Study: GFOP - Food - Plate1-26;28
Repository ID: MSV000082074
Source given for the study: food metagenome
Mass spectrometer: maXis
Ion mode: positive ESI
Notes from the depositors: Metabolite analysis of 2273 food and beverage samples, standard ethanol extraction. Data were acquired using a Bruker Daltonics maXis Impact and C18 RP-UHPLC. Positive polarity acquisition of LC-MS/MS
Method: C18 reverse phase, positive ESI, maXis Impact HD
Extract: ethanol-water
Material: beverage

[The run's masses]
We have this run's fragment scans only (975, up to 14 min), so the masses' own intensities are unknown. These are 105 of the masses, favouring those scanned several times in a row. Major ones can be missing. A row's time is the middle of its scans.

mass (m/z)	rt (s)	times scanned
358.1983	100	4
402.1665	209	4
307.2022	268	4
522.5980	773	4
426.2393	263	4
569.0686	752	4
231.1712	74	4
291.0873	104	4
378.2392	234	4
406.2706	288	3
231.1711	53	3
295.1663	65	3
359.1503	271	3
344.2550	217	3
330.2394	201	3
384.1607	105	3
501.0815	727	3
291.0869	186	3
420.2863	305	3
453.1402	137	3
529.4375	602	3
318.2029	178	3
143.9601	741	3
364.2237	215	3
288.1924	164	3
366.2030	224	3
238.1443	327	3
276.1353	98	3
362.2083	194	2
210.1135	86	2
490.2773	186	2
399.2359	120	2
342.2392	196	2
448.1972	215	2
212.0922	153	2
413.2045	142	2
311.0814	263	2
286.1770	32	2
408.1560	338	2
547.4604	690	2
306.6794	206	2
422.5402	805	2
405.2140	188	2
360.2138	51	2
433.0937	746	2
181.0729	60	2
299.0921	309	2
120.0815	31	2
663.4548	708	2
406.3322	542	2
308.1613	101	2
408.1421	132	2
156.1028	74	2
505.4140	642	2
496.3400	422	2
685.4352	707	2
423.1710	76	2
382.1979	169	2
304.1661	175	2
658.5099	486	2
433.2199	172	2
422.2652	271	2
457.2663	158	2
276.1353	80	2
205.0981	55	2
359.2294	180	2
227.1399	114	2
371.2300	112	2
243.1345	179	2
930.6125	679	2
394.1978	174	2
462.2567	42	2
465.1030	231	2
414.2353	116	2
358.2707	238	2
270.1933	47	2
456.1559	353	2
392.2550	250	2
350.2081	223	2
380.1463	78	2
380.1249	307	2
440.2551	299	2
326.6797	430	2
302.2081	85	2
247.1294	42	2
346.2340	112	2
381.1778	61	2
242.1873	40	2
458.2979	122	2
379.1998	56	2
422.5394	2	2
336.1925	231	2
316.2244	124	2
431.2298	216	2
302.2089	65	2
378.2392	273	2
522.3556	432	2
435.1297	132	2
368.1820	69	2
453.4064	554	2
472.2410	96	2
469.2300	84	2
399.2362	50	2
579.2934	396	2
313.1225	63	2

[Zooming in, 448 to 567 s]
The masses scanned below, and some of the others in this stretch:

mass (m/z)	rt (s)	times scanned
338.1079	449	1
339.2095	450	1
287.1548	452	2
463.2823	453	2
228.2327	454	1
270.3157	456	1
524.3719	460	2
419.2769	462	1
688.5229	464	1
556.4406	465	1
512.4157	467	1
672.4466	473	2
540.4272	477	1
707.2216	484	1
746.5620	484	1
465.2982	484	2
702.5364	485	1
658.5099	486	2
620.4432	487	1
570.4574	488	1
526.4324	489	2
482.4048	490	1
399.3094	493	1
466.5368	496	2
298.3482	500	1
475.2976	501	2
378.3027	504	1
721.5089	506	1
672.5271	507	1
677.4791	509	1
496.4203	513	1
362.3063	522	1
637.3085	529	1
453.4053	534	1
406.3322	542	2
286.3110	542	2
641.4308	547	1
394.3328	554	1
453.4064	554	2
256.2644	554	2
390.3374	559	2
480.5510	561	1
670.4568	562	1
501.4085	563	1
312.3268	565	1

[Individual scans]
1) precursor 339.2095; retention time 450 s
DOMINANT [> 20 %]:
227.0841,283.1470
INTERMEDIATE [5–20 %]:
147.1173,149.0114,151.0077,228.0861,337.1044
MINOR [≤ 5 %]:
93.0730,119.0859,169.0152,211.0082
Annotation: Neutral losses: C4H8 to 283.1470. Fragments with one fitting formula: 147.1173 C11H15+. No formula scored well. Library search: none.

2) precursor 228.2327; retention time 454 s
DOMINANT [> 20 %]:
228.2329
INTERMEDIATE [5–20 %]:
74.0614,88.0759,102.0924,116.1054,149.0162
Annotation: Likely Tetradecanamide, CCCCCCCCCCCCCC(N)=O or a close isomer (C14H29NO, [M+H]+).
Peak formulas, by exact mass:
m/z 228.2329 C14H30NO+ (precursor)
m/z 102.0924 C5H12NO+
m/z 88.0759 C4H10NO+
Chance of each structure for C14H29NO [M+H]+:
Tetradecanamide, CCCCCCCCCCCCCC(N)=O (0.48)
NN-Dimethyllauramide, CCCCCCCCCCCC(=O)N(C)C (0.05)
none of these (0.47)

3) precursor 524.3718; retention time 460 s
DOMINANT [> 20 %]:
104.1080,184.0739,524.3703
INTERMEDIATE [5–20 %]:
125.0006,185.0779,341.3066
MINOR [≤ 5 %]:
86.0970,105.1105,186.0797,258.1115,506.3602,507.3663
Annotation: LPC 18:0, C26H54NO7P, [M+H]+; lysophosphatidylcholine by its class-specific fragments. The spectrum gives chain length, not branching or attachment site.
Peak formulas, by exact mass:
m/z 524.3703 C26H55NO7P+ (precursor)
m/z 506.3602 C26H53NO6P+ (H2O lost)
m/z 341.3066 C21H41O3+
m/z 184.0739 C5H15NO4P+
m/z 125.0006 C2H6O4P+
m/z 104.1080 C5H14NO+

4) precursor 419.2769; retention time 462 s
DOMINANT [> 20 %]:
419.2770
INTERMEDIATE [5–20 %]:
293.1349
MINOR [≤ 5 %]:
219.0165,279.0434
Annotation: Composition C23H40NaO5+; not identified further. Another ion of the same compound would help confirm this.

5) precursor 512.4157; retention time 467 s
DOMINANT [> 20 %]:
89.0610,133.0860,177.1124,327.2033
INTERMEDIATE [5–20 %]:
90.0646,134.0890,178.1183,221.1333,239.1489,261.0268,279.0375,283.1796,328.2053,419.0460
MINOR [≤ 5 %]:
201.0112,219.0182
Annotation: Ion C26H58NO8+, likely [M+NH4]+ of C26H54O8; structure open.
Peak formulas, by exact mass:
m/z 327.2033 C14H31O8+
m/z 239.1489 C10H23O6+
m/z 177.1124 C8H17O4+
m/z 133.0860 C6H13O3+
m/z 89.0610 C4H9O2+
Chance of each structure for C26H54O8 [M+NH4]+:
Dodecylheptaglycol, CCCCCCCCCCCCOCCOCCOCCOCCOCCOCCOCCO (0.38)
CCCCCCCCCCC(C)OCCOCCOCCOCCOCCOCCOCCO (in silico) (0.04)
CCCCCCCC(CCCC)OCCOCCOCCOCCOCCOCCOCCO (0.04)
none of these (0.54)

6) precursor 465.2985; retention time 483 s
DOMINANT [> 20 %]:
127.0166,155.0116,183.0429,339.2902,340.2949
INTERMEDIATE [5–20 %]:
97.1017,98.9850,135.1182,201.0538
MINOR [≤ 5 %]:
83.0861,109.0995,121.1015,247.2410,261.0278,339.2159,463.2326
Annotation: Ion C23H46O7P+, likely [M+H]+ of C23H45O7P; structure open. Likely class: Glycerophospholipids.
Peak formulas, by exact mass:
m/z 339.2902 C21H39O3+
m/z 201.0538 C5H14O6P+
m/z 183.0429 C5H12O5P+
m/z 155.0116 C3H8O5P+
m/z 135.1182 C10H15+
m/z 127.0166 C2H8O4P+
m/z 98.9850 H4O4P+
m/z 97.1017 C7H13+
Chance of each structure for C23H45O7P [M+H]+:
CCCCCCCCC=CCCCCCCCC(=O)OCC(O)COP(=O)(O)OCC (0.48)
CCCCCCCCC=CCCCCCCCC(=O)OCC(O)COP(=O)(OC)OC (0.19)
none of these (0.33)

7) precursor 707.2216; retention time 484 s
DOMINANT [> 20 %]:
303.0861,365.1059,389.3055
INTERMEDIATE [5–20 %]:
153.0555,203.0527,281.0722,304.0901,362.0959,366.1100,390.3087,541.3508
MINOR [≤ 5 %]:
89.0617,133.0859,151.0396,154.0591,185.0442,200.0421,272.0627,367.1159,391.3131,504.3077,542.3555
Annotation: Tentative composition C24H44NaO22+.
Peak formulas, by exact mass:
m/z 203.0527 C6H12NaO6+
m/z 185.0442 C8H9O5+
m/z 153.0555 C8H9O3+

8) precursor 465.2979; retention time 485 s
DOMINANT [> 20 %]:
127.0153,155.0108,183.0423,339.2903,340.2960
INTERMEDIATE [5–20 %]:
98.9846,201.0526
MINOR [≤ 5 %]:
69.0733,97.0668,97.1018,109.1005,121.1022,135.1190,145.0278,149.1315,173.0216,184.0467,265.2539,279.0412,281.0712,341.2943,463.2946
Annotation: Ion C23H46O7P+, likely [M+H]+ of C23H45O7P; structure open.
Peak formulas, by exact mass:
m/z 339.2903 C21H39O3+
m/z 201.0526 C5H14O6P+
m/z 183.0423 C5H12O5P+
m/z 155.0108 C3H8O5P+
m/z 127.0153 C2H8O4P+
m/z 121.1022 C9H13+
m/z 98.9846 H4O4P+
m/z 97.1018 C7H13+
Chance of each structure for C23H45O7P [M+H]+:
CCCCCCCCC=CCCCCCCCC(=O)OCC(O)COP(=O)(O)OCC (0.48)
CCCCCCCCC=CCCCCCCCC(=O)OCC(O)COP(=O)(OC)OC (0.19)
none of these (0.33)

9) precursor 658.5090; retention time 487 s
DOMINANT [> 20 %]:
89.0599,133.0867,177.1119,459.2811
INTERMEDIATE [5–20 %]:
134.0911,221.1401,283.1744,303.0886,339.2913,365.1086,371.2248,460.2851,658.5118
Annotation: Ion C33H72NO11+, likely [M+NH4]+ of C33H68O11; structure open.
Peak formulas, by exact mass:
m/z 658.5118 C33H72NO11+ (precursor)
m/z 459.2811 C20H43O11+
m/z 339.2913 C21H39O3+
m/z 221.1401 C10H21O5+
m/z 177.1119 C8H17O4+
m/z 133.0867 C6H13O3+
m/z 89.0599 C4H9O2+
Chance of each structure for C33H68O11 [M+NH4]+:
CCCCCCCCCCCC(C)OCCOCCOCCOCCOCCOCCOCCOCCOCCOCCO (0.13)
C13-Alcohol-10-ethoxylate, CCCCCCCCCCCCCOCCOCCOCCOCCOCCOCCOCCOCCOCCOCCO (0.11)
none of these (0.76)

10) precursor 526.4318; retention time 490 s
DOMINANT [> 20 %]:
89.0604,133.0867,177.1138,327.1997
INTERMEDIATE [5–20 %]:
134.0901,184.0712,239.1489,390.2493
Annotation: Ion C27H60NO8+, likely [M+NH4]+ of C27H56O8; structure open. Likely class: Organooxygen compounds.
Peak formulas, by exact mass:
m/z 239.1489 C10H23O6+
Chance of each structure for C27H56O8 [M+NH4]+:
CCCCCCCCCCCCCOCCOCCOCCOCCOCCOCCOCCO (0.19)
CCCCCCCCCCCC(C)OCCOCCOCCOCCOCCOCCOCCO (in silico) (0.10)
none of these (0.71)

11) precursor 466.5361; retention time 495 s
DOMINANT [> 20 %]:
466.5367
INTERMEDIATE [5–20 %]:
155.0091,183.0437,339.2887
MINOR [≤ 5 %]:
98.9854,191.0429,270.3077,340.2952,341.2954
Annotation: Tentative composition C32H68N+. This scan alone may not settle the call.

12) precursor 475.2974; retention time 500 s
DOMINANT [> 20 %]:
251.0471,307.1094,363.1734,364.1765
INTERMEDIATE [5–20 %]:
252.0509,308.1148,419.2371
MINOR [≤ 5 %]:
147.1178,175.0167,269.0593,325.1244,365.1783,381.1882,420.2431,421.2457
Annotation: Ion C28H44O4P+, likely [M+H]+ of C28H43O4P; structure open. Likely class: Organic phosphoric acids and derivatives.
Peak formulas, by exact mass:
m/z 419.2371 C24H36O4P+ (C4H8 lost)
m/z 363.1734 C20H28O4P+
m/z 307.1094 C16H20O4P+
m/z 251.0471 C12H12O4P+

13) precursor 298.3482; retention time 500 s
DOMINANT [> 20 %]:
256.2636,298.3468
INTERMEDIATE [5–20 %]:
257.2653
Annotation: Tentative composition C20H44N+.

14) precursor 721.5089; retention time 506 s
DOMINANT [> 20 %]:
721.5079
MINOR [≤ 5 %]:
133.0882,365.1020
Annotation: Tentative composition C36H74NaO12+. Another ion of the same compound would help confirm this.

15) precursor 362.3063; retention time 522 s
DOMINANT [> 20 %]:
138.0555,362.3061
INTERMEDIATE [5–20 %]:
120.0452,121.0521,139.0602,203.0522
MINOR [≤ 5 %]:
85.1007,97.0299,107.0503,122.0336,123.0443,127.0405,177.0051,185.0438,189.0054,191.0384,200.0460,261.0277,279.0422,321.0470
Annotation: Composition C23H40NO2+; not identified further.
Peak formulas, by exact mass:
m/z 362.3061 C23H40NO2+ (precursor)
m/z 138.0555 C7H8NO2+
m/z 121.0521 C7H7NO+•
m/z 120.0452 C7H6NO+

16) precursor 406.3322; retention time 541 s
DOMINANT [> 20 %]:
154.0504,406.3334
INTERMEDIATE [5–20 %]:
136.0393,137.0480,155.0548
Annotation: Ion C25H44NO3+, likely [M+H]+ of C25H43NO3; structure open. Likely class: Benzene and substituted derivatives.
Peak formulas, by exact mass:
m/z 406.3334 C25H44NO3+ (precursor)
m/z 154.0504 C7H8NO3+
m/z 137.0480 C7H7NO2+•
m/z 136.0393 C7H6NO2+
Chance of each structure for C25H43NO3 [M+H]+:
octadecyl 3-amino-4-hydroxybenzoate, CCCCCCCCCCCCCCCCCCOC(=O)c1ccc(O)c(N)c1 (0.06)
CCCCCCCCCCCCCCCCCCNc1cc(C(=O)O)ccc1O (0.04)
none of these (0.90)

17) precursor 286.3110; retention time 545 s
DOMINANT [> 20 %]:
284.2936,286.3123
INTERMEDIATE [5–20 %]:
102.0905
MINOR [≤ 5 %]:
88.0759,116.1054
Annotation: Composition C18H40NO+; not identified further. This scan alone may not settle the call.

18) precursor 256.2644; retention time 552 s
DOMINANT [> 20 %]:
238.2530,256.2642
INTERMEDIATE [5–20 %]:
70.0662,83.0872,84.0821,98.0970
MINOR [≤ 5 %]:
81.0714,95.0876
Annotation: Ion C16H34NO+, likely [M+H]+ of C16H33NO; structure open.
Peak formulas, by exact mass:
m/z 256.2642 C16H34NO+ (precursor)
m/z 238.2530 C16H32N+ (H2O lost)
m/z 98.0970 C6H12N+
m/z 84.0821 C5H10N+
m/z 70.0662 C4H8N+

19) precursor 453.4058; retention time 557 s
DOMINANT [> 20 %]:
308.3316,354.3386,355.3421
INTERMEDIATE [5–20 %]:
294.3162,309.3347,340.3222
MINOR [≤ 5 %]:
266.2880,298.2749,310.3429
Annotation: Candidate ion formulas, none certain: C27H53N2O3+ 0.83. The first would be C27H52N2O3 as [M+H]+. If C27H53N2O3+: fragments: 354.3386 C22H44NO2+, 340.3222 C21H42NO2+, 308.3316 C21H42N+, 298.2749 C18H36NO2+, 294.3162 C20H40N+. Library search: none.

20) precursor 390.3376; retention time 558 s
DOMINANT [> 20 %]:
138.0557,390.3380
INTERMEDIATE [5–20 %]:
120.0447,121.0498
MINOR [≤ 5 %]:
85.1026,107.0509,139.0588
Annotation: Ion C25H44NO2+, likely [M+H]+ of C25H43NO2; structure open. Likely class: Benzene and substituted derivatives.
Peak formulas, by exact mass:
m/z 390.3380 C25H44NO2+ (precursor)
m/z 138.0557 C7H8NO2+
m/z 120.0447 C7H6NO+
Chance of each structure for C25H43NO2 [M+H]+:
octadecyl 4-aminobenzoate, CCCCCCCCCCCCCCCCCCOC(=O)c1ccc(N)cc1 (0.17)
none of these (0.83)

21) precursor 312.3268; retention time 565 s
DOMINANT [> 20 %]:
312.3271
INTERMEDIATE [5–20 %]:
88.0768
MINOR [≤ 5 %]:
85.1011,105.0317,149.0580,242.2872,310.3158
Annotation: Ion C20H42NO+, likely [M+H]+ of C20H41NO; structure open.
Peak formulas, by exact mass:
m/z 312.3271 C20H42NO+ (precursor)
m/z 88.0768 C4H10NO+
m/z 85.1011 C6H13+
Chance of each structure for C20H41NO [M+H]+:
N-hexadecylbutanamide, CCCCCCCCCCCCCCCCNC(=O)CCC (0.06)
4-hexadecylmorpholine, CCCCCCCCCCCCCCCCN1CCOCC1 (0.04)
N-hexadecyl-2-methylpropanamide, CCCCCCCCCCCCCCCCNC(=O)C(C)C (0.04)
none of these (0.86)

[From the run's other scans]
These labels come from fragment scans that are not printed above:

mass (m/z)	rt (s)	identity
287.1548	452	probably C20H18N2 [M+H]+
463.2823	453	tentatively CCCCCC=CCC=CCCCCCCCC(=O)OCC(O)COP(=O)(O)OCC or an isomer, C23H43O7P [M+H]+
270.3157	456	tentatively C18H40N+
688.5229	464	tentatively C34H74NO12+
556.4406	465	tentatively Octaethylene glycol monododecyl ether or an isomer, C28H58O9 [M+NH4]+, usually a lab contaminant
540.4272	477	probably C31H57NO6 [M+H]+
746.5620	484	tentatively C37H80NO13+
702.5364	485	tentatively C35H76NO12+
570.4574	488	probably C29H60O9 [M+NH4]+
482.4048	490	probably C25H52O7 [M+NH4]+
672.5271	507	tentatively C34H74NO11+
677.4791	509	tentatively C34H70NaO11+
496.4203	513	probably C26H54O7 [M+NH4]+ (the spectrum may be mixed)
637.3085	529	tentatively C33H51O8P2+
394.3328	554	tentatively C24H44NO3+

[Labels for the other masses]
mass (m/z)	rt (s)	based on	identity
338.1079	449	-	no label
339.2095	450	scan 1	no label
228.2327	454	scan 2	likely Tetradecanamide or an isomer, C14H29NO [M+H]+, usually a lab contaminant
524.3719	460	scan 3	LPC 18:0, C26H54NO7P [M+H]+
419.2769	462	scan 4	probably C23H40NaO5+
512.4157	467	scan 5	probably C26H54O8 [M+NH4]+
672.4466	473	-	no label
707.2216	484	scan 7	tentatively C24H44NaO22+
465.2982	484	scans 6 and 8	probably C23H45O7P [M+H]+
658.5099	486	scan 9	probably C33H68O11 [M+NH4]+
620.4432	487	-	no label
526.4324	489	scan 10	probably C27H56O8 [M+NH4]+
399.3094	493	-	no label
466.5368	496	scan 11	tentatively C32H68N+
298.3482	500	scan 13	tentatively C20H44N+
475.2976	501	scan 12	probably C28H43O4P [M+H]+
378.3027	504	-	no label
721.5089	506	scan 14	tentatively C36H74NaO12+
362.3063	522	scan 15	C23H40NO2+
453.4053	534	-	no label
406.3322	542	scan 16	probably C25H43NO3 [M+H]+
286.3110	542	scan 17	probably C18H40NO+
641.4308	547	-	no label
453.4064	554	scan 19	no label
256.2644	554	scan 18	probably C16H33NO [M+H]+
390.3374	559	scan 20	probably C25H43NO2 [M+H]+
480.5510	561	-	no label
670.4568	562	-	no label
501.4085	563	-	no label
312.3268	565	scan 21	probably C20H41NO [M+H]+